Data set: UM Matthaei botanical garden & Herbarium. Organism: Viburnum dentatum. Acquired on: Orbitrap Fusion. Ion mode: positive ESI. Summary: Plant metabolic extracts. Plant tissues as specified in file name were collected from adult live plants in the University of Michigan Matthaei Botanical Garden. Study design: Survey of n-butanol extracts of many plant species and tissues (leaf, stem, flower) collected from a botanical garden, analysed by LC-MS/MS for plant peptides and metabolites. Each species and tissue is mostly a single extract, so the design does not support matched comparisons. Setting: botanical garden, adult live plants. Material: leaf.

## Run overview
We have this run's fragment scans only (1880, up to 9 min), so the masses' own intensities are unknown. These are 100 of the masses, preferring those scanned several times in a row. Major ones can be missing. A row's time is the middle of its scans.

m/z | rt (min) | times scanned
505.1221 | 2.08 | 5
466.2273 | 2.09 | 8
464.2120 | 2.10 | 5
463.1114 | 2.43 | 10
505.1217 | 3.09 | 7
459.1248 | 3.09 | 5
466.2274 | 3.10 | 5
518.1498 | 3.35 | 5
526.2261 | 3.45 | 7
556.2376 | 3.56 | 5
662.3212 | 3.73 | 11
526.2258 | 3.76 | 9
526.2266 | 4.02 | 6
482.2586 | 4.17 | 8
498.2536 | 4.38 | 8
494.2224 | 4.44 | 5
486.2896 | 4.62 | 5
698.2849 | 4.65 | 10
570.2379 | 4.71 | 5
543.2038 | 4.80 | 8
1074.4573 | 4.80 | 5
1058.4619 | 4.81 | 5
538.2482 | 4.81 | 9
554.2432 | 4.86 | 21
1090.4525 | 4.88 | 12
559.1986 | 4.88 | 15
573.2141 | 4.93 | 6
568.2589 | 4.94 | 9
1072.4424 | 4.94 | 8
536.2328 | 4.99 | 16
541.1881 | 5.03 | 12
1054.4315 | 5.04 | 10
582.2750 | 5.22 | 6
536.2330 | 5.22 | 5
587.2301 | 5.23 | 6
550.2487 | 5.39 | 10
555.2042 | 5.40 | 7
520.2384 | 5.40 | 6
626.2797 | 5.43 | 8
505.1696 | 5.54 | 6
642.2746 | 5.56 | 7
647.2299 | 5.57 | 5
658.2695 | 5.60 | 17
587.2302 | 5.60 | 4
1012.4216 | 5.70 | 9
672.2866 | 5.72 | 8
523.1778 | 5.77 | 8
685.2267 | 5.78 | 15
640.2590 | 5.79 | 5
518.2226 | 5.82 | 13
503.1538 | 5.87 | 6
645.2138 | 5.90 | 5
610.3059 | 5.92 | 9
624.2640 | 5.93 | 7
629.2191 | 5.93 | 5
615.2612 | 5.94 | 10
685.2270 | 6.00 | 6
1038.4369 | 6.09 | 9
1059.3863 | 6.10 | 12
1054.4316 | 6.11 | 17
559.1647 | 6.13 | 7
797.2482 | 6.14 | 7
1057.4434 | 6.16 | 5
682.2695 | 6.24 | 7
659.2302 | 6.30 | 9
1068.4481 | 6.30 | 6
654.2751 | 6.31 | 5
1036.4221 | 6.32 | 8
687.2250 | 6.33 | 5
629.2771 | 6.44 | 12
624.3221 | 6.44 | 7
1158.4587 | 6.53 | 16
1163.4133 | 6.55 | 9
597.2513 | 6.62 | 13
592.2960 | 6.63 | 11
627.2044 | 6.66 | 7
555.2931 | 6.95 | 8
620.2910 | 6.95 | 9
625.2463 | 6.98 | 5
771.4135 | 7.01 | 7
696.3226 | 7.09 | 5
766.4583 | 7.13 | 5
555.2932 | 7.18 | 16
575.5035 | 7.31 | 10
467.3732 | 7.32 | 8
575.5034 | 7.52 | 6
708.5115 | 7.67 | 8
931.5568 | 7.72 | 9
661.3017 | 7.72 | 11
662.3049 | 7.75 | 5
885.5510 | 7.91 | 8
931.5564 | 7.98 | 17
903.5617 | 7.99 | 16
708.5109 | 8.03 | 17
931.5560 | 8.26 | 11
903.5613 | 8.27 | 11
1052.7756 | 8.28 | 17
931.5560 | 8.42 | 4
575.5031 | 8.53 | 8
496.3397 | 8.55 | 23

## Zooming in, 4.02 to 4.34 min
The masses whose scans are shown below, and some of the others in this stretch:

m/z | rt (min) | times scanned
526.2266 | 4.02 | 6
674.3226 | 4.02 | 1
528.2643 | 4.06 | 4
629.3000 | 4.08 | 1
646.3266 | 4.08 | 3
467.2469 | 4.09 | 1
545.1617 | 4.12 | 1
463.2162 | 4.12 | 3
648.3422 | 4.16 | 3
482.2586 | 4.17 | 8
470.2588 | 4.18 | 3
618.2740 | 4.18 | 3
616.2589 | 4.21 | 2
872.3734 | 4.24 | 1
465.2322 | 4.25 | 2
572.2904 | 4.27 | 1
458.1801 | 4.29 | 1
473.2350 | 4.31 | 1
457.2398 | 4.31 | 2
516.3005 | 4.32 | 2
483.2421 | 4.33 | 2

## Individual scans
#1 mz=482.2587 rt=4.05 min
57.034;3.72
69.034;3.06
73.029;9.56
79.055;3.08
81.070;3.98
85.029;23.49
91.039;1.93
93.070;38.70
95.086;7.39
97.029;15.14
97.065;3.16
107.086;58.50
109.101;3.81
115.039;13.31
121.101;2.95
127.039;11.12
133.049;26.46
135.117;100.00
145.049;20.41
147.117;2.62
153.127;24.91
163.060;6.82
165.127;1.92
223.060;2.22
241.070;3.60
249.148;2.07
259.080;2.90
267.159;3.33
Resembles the [M+NH4]+ spectrum of [(1S,5R)-6,6-Dimethylbicyclo[3.1.1]hept-2-en-2-yl]methyl 6-O-alpha-L-arabinopyranosyl-beta-D-glucopyranoside (CC1(C)C2CC=C(COC3OC(COC4OCC(O)C(O)C4O)C(O)C(O)C3O)C1C2, m/z 464.2490); the precursor differs by +H2O. (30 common, 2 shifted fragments) That gives C21H40NO11+. The scaffold is a hypothesis.
Fragment ions: 241.070: C11H13O6+ | 223.060: C11H11O5+ | 165.127: C11H17O+ | 163.060: C6H11O5+ | 153.127: C10H17O+ | 147.117: C11H15+ | 145.049: C6H9O4+ | 135.117: C10H15+ | 133.049: C5H9O4+ | 127.039: C6H7O3+ | 115.039: C5H7O3+ | 107.086: C8H11+ | 97.065: C6H9O+ | 97.029: C5H5O2+ | 93.070: C7H9+ | 91.039: C3H7O3+ | 85.029: C4H5O2+ | 79.055: C6H7+ | 73.029: C3H5O2+ | 69.034: C4H5O+ | 57.034: C3H5O+

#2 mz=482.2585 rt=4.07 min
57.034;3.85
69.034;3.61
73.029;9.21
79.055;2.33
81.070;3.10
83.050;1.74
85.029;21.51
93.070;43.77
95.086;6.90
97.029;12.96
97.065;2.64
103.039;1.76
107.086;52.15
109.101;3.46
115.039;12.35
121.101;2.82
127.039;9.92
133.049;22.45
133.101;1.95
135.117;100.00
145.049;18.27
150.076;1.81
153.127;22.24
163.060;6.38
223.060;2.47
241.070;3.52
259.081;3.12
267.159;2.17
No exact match. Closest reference: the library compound, CC(O)C=CC1C(C)CC(OC2OC(COC3OCC(O)(CO)C3O)C(O)C(O)C2O)CC1(C)C ([M+NH4]+ 524.3065), shifted by -42.0470 (-C3H6). (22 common, 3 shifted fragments) Formula C21H36O11, [M+NH4]+. Treat the relationship as a lead only.
Fragment ions: 259.081: C11H15O7+ | 241.070: C11H13O6+ | 163.060: C6H11O5+ | 153.127: C10H17O+ | 150.076: C5H12NO4+ | 145.049: C6H9O4+ | 135.117: C10H15+ | 133.049: C5H9O4+ | 127.039: C6H7O3+ | 121.101: C9H13+ | 115.039: C5H7O3+ | 109.101: C8H13+ | 107.086: C8H11+ | 97.029: C5H5O2+ | 95.086: C7H11+ | 93.070: C7H9+ | 85.029: C4H5O2+ | 81.070: C6H9+ | 79.055: C6H7+ | 69.034: C4H5O+ | 57.034: C3H5O+

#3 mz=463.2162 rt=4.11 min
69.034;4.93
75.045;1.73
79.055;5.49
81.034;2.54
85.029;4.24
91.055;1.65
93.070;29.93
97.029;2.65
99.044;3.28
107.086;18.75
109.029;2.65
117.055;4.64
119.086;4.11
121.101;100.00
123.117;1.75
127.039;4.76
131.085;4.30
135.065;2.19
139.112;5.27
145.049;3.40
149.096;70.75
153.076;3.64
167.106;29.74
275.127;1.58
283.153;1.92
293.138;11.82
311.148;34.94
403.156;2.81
Ion formula C21H35O11+; adduct and structure open. Estimated probability 0.96.
Fragment ions: 311.148: C16H23O6+ | 167.106: C10H15O2+ | 149.096: C10H13O+ | 139.112: C9H15O+ | 131.085: C10H11+ | 127.039: C6H7O3+ | 121.101: C9H13+ | 119.086: C9H11+ | 117.055: C5H9O3+ | 107.086: C8H11+ | 93.070: C7H9+ | 85.029: C4H5O2+ | 79.055: C6H7+ | 69.034: C4H5O+

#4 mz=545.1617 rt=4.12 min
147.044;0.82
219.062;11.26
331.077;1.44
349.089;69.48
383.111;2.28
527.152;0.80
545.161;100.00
Ion formula C25H30NaO12+; adduct and structure open. Estimated probability 0.96.
Fragment ions: 545.161: C25H30NaO12+ precursor | 349.089: C15H18NaO8+ | 219.062: C10H12NaO4+
Chance of each structure for C25H30O12 [M+Na]+: O=C(C=Cc1ccc(O)cc1)OCC1OC(OC2OC=C(C(=O)O)C3CCC(CO)C23)C(O)C(O)C1O (0.13) | CC1C(O)CC2(O)C(C=O)=COC(OC3OC(CO)C(O)C(O)C3OC(=O)C=Cc3ccc(O)cc3)C12 (0.06) | not listed (0.81)

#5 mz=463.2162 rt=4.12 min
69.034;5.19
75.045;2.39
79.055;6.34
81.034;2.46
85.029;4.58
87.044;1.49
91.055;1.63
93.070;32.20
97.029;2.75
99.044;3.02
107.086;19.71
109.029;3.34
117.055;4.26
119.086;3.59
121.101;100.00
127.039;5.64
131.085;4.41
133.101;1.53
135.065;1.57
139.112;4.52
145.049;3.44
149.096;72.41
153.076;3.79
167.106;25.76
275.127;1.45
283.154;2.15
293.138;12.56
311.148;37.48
Ion formula C21H35O11+; adduct and structure open. Estimated probability 0.96.
Fragment ions: 311.148: C16H23O6+ | 167.106: C10H15O2+ | 149.096: C10H13O+ | 139.112: C9H15O+ | 131.085: C10H11+ | 127.039: C6H7O3+ | 121.101: C9H13+ | 117.055: C5H9O3+ | 107.086: C8H11+ | 93.070: C7H9+ | 85.029: C4H5O2+ | 79.055: C6H7+ | 69.034: C4H5O+

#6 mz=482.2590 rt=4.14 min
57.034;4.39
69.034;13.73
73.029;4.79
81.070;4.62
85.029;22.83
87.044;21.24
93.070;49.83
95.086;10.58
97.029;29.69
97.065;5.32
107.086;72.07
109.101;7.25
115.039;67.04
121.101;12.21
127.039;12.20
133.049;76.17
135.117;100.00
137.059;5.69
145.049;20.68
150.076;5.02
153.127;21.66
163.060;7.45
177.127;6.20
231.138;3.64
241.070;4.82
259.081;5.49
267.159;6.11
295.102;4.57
C21H40NO11+; most likely C21H36O11 as [M+NH4]+. No structure assigned. Estimated probability 0.99. Likely class: Prenol lipids.
Fragment ions: 295.102: C11H19O9+ | 259.081: C11H15O7+ | 241.070: C11H13O6+ | 177.127: C12H17O+ | 163.060: C6H11O5+ | 153.127: C10H17O+ | 150.076: C5H12NO4+ | 145.049: C6H9O4+ | 137.059: C8H9O2+ | 135.117: C10H15+ | 133.049: C5H9O4+ | 127.039: C6H7O3+ | 121.101: C9H13+ | 115.039: C5H7O3+ | 109.101: C8H13+ | 107.086: C8H11+ | 97.065: C6H9O+ | 97.029: C5H5O2+ | 95.086: C7H11+ | 93.070: C7H9+ | 87.044: C4H7O2+ | 85.029: C4H5O2+ | 81.070: C6H9+ | 73.029: C3H5O2+ | 69.034: C4H5O+ | 57.034: C3H5O+

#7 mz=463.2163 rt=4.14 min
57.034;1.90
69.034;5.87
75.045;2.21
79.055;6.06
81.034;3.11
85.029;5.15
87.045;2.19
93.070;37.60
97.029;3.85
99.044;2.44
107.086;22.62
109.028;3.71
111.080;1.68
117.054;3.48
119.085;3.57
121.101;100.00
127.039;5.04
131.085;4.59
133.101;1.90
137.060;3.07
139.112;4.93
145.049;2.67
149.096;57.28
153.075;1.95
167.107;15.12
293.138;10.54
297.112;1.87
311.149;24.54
Ion formula C21H35O11+; adduct and structure open. Estimated probability 0.96.
Fragment ions: 311.149: C16H23O6+ | 167.107: C10H15O2+ | 149.096: C10H13O+ | 139.112: C9H15O+ | 131.085: C10H11+ | 127.039: C6H7O3+ | 121.101: C9H13+ | 107.086: C8H11+ | 93.070: C7H9+ | 85.029: C4H5O2+ | 79.055: C6H7+ | 69.034: C4H5O+

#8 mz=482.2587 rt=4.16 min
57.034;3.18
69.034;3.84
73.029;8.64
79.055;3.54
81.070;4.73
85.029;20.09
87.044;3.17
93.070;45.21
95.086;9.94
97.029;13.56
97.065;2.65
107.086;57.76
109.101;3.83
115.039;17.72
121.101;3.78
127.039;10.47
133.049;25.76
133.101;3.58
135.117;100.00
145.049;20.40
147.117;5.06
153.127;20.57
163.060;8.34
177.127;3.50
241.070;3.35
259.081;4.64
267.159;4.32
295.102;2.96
C21H40NO11+; most likely C21H36O11 as [M+NH4]+. No structure assigned. Estimated probability 1.00. Likely class: Prenol lipids.
Fragment ions: 259.081: C11H15O7+ | 163.060: C6H11O5+ | 153.127: C10H17O+ | 147.117: C11H15+ | 145.049: C6H9O4+ | 135.117: C10H15+ | 133.049: C5H9O4+ | 127.039: C6H7O3+ | 115.039: C5H7O3+ | 107.086: C8H11+ | 97.029: C5H5O2+ | 95.086: C7H11+ | 93.070: C7H9+ | 85.029: C4H5O2+ | 81.070: C6H9+ | 73.029: C3H5O2+

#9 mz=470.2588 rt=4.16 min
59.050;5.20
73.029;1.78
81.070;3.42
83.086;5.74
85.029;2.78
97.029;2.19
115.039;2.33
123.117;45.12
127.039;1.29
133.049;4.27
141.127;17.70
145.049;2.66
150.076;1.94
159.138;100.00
C20H40NO11+; most likely C20H36O11 as [M+NH4]+. No structure assigned. Estimated probability 0.99. Likely class: Fatty Acyls.
Fragment ions: 159.138: C9H19O2+ | 141.127: C9H17O+ | 133.049: C5H9O4+ | 123.117: C9H15+ | 83.086: C6H11+ | 59.050: C3H7O+

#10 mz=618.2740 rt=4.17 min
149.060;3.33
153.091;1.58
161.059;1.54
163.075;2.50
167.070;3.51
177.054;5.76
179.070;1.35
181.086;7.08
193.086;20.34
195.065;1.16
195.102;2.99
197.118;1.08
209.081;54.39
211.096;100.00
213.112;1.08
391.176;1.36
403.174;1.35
C28H44NO14+; most likely C28H40O14 as [M+NH4]+. No structure assigned. Estimated probability 1.00. Likely class: Lignan glycosides.
Fragment ions: 211.096: C11H15O4+ | 209.081: C11H13O4+ | 193.086: C11H13O3+ | 181.086: C10H13O3+ | 177.054: C10H9O3+
Chance of each structure for C28H40O14 [M+NH4]+: COc1cc(C(OC2OC(CO)C(O)C(O)C2O)C(CO)Oc2c(OC)cc(CCCO)cc2OC)cc(OC)c1O (in silico) (0.06) | COc1cc(CCCO)cc(OC)c1OC(CO)C(O)c1cc(OC)c(OC2OC(CO)C(O)C(O)C2O)c(OC)c1 (in silico) (0.04) | COc1cc(C(O)C(COC2OC(CO)C(O)C(O)C2O)Oc2c(OC)cc(CCCO)cc2OC)cc(OC)c1O (in silico) (0.03) | not listed (0.87)

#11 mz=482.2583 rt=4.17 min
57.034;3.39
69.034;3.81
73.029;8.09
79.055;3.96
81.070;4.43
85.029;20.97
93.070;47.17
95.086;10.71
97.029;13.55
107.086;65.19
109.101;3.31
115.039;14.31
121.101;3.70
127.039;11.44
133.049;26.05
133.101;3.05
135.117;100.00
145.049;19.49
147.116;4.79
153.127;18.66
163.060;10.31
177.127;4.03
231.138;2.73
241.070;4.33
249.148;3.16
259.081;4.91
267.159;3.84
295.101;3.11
C21H40NO11+; most likely C21H36O11 as [M+NH4]+. No structure assigned. Estimated probability 1.00. Likely class: Prenol lipids.
Fragment ions: 259.081: C11H15O7+ | 241.070: C11H13O6+ | 177.127: C12H17O+ | 163.060: C6H11O5+ | 153.127: C10H17O+ | 147.116: C11H15+ | 145.049: C6H9O4+ | 135.117: C10H15+ | 133.049: C5H9O4+ | 127.039: C6H7O3+ | 115.039: C5H7O3+ | 107.086: C8H11+ | 97.029: C5H5O2+ | 95.086: C7H11+ | 93.070: C7H9+ | 85.029: C4H5O2+ | 81.070: C6H9+ | 73.029: C3H5O2+

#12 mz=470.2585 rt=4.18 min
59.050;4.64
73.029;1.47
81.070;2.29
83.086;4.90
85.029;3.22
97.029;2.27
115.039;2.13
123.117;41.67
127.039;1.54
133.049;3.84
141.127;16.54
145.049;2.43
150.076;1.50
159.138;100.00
C20H40NO11+; most likely C20H36O11 as [M+NH4]+. No structure assigned. Estimated probability 0.99. Likely class: Fatty Acyls.
Fragment ions: 159.138: C9H19O2+ | 141.127: C9H17O+ | 123.117: C9H15+ | 83.086: C6H11+ | 59.050: C3H7O+

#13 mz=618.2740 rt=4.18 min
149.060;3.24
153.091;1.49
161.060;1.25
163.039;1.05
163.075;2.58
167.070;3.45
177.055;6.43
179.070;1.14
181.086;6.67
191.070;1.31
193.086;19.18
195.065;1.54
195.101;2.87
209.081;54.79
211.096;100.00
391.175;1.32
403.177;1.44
C28H44NO14+; most likely C28H40O14 as [M+NH4]+. No structure assigned. Estimated probability 1.00. Likely class: Lignan glycosides.
Fragment ions: 211.096: C11H15O4+ | 209.081: C11H13O4+ | 193.086: C11H13O3+ | 181.086: C10H13O3+ | 177.055: C10H9O3+
Chance of each structure for C28H40O14 [M+NH4]+: COc1cc(C(OC2OC(CO)C(O)C(O)C2O)C(CO)Oc2c(OC)cc(CCCO)cc2OC)cc(OC)c1O (in silico) (0.06) | COc1cc(CCCO)cc(OC)c1OC(CO)C(O)c1cc(OC)c(OC2OC(CO)C(O)C(O)C2O)c(OC)c1 (in silico) (0.04) | COc1cc(C(O)C(COC2OC(CO)C(O)C(O)C2O)Oc2c(OC)cc(CCCO)cc2OC)cc(OC)c1O (in silico) (0.03) | not listed (0.87)

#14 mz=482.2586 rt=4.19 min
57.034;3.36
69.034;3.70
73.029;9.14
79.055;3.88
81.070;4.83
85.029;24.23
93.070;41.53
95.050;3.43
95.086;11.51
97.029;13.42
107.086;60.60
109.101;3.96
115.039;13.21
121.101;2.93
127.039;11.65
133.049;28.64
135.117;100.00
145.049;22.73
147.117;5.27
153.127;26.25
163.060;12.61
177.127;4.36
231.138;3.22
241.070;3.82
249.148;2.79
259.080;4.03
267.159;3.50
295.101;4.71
C21H40NO11+; most likely C21H36O11 as [M+NH4]+. No structure assigned. Estimated probability 0.99. Likely class: Prenol lipids.
Fragment ions: 177.127: C12H17O+ | 163.060: C6H11O5+ | 153.127: C10H17O+ | 147.117: C11H15+ | 145.049: C6H9O4+ | 135.117: C10H15+ | 133.049: C5H9O4+ | 127.039: C6H7O3+ | 115.039: C5H7O3+ | 107.086: C8H11+ | 97.029: C5H5O2+ | 95.086: C7H11+ | 93.070: C7H9+ | 85.029: C4H5O2+ | 81.070: C6H9+ | 73.029: C3H5O2+

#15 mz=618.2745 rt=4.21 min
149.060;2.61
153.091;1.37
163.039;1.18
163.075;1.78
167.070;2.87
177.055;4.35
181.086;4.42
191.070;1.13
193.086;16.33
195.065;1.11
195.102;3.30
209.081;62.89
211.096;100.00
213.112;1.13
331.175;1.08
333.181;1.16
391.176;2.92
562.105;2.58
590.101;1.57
C28H44NO14+; most likely C28H40O14 as [M+NH4]+. No structure assigned. Estimated probability 1.00. Likely class: Lignan glycosides.
Fragment ions: 211.096: C11H15O4+ | 209.081: C11H13O4+ | 193.086: C11H13O3+ | 181.086: C10H13O3+ | 177.055: C10H9O3+
Chance of each structure for C28H40O14 [M+NH4]+: COc1cc(C(OC2OC(CO)C(O)C(O)C2O)C(CO)Oc2c(OC)cc(CCCO)cc2OC)cc(OC)c1O (in silico) (0.06) | COc1cc(CCCO)cc(OC)c1OC(CO)C(O)c1cc(OC)c(OC2OC(CO)C(O)C(O)C2O)c(OC)c1 (in silico) (0.04) | COc1cc(C(O)C(COC2OC(CO)C(O)C(O)C2O)Oc2c(OC)cc(CCCO)cc2OC)cc(OC)c1O (in silico) (0.03) | not listed (0.87)

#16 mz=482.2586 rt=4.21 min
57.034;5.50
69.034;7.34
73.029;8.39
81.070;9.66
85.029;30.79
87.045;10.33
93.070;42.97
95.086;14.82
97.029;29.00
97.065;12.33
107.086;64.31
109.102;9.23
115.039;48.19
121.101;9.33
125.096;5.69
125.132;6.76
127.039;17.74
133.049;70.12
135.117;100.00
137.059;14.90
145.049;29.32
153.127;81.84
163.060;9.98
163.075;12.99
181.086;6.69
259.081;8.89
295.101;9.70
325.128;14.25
C21H40NO11+; most likely C21H36O11 as [M+NH4]+. No structure assigned. Estimated probability 0.96.
Fragment ions: 259.081: C11H15O7+ | 181.086: C10H13O3+ | 163.075: C10H11O2+ | 163.060: C6H11O5+ | 153.127: C10H17O+ | 145.049: C6H9O4+ | 137.059: C8H9O2+ | 135.117: C10H15+ | 133.049: C5H9O4+ | 127.039: C6H7O3+ | 125.132: C9H17+ | 125.096: C8H13O+ | 121.101: C9H13+ | 115.039: C5H7O3+ | 109.102: C8H13+ | 107.086: C8H11+ | 97.065: C6H9O+ | 97.029: C5H5O2+ | 95.086: C7H11+ | 93.070: C7H9+ | 87.045: C4H7O2+ | 85.029: C4H5O2+ | 81.070: C6H9+ | 73.029: C3H5O2+ | 69.034: C4H5O+ | 57.034: C3H5O+

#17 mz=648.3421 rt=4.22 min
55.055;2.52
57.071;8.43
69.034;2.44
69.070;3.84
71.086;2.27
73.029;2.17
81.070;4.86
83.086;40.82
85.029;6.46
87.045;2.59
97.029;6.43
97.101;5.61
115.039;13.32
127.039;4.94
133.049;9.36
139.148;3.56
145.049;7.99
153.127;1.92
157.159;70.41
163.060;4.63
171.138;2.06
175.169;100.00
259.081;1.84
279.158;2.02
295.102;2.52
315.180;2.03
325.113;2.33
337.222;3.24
Formula candidates: C27H54NO16+, score 0.60. Top candidate: [M+NH4]+ of C27H50O16. If C27H54NO16+: fragments: 175.169 C10H23O2+, 163.060 C6H11O5+, 157.159 C10H21O+, 145.049 C6H9O4+, 133.049 C5H9O4+, 127.039 C6H7O3+, 115.039 C5H7O3+, 97.101 C7H13+, 97.029 C5H5O2+, 85.029 C4H5O2+, 83.086 C6H11+, 81.070 C6H9+, 57.071 C4H9+. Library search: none.

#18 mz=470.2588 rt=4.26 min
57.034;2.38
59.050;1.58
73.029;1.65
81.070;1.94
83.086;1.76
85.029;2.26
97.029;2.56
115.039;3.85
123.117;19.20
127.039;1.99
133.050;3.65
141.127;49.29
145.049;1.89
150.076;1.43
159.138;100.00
C20H40NO11+; most likely C20H36O11 as [M+NH4]+. No structure assigned. Estimated probability 0.99. Likely class: Fatty Acyls.
Fragment ions: 159.138: C9H19O2+ | 141.127: C9H17O+ | 123.117: C9H15+

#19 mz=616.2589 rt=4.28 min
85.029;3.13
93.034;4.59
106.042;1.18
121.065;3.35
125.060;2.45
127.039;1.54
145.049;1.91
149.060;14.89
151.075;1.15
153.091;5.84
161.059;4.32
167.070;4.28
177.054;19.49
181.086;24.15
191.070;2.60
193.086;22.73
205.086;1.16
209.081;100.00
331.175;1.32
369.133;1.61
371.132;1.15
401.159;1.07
[M+NH4]+ of C28H38O14; a weak lead is COc1cc(C=CCO)cc(OC)c1OC(CO)C(O)c1cc(OC)c(OC2OC(CO)C(O)C(O)C2O)c(OC)c1 or something close to it. Estimated probability 0.52. Likely class: Lignan glycosides.
Fragment ions: 209.081: C11H13O4+ | 193.086: C11H13O3+ | 181.086: C10H13O3+ | 177.054: C10H9O3+ | 167.070: C9H11O3+ | 153.091: C9H13O2+ | 149.060: C9H9O2+ | 93.034: C6H5O+
Chance of each structure for C28H38O14 [M+NH4]+: COc1cc(C=CCO)cc(OC)c1OC(CO)C(O)c1cc(OC)c(OC2OC(CO)C(O)C(O)C2O)c(OC)c1 (0.11) | COc1cc(C(O)C(COC2OC(CO)C(O)C(O)C2O)Oc2c(OC)cc(C=CCO)cc2OC)cc(OC)c1O (0.09) | COc1cc(C(O)C(CO)Oc2c(OC)cc(C=CCOC3OC(CO)C(O)C(O)C3O)cc2OC)cc(OC)c1O (0.04) | COc1cc(C(O)C(COC2C(O)OC(CO)C(O)C2O)Oc2c(OC)cc(C=CCO)cc2OC)cc(OC)c1O (0.03) | not listed (0.73)

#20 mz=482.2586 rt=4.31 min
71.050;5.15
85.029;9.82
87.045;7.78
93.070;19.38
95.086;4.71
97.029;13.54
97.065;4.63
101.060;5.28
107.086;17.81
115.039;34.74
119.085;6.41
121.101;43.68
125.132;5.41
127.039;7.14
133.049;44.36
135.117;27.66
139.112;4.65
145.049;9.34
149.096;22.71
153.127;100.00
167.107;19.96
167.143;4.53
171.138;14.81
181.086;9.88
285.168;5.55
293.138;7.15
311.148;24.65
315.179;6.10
C21H40NO11+; most likely C21H36O11 as [M+NH4]+. No structure assigned. Estimated probability 0.95.
Fragment ions: 181.086: C10H13O3+ | 171.138: C10H19O2+ | 167.143: C11H19O+ | 167.107: C10H15O2+ | 153.127: C10H17O+ | 149.096: C10H13O+ | 145.049: C6H9O4+ | 139.112: C9H15O+ | 135.117: C10H15+ | 133.049: C5H9O4+ | 127.039: C6H7O3+ | 125.132: C9H17+ | 121.101: C9H13+ | 119.085: C9H11+ | 115.039: C5H7O3+ | 107.086: C8H11+ | 101.060: C5H9O2+ | 97.065: C6H9O+ | 97.029: C5H5O2+ | 95.086: C7H11+ | 93.070: C7H9+ | 87.045: C4H7O2+ | 85.029: C4H5O2+ | 71.050: C4H7O+

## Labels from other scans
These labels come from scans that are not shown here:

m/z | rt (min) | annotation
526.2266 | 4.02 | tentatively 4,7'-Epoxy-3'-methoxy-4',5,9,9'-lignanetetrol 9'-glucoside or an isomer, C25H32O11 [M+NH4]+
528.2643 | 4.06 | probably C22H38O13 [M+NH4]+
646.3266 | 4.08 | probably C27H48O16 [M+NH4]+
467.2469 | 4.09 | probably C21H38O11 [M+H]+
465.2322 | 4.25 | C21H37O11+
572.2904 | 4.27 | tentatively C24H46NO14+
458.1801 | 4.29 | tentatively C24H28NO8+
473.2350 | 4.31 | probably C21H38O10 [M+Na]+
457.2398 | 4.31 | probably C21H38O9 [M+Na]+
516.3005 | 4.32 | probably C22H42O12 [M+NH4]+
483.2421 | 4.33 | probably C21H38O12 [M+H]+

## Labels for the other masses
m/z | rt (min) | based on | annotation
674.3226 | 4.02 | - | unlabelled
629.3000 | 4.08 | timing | probably [M+H]+ of the molecule that gives 646.3266 (C27H48O16)
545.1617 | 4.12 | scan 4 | C25H30NaO12+
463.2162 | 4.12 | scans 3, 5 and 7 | C21H35O11+
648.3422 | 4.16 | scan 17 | unlabelled
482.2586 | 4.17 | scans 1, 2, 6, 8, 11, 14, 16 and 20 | probably C21H36O11 [M+NH4]+
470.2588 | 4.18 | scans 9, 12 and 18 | probably C20H36O11 [M+NH4]+
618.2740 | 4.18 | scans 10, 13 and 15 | probably C28H40O14 [M+NH4]+
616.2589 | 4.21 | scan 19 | tentatively COc1cc(C=CCO)cc(OC)c1OC(CO)C(O)c1cc(OC)c(OC2OC(CO)C(O)C(O)C2O)c(OC)c1 or an isomer, C28H38O14 [M+NH4]+
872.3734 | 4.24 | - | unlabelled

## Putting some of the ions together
- At 4.08 min, 2 masses probably come from one molecule, C27H48O16: 646.3266 [M+NH4]+ and 629.3000 [M+H]+.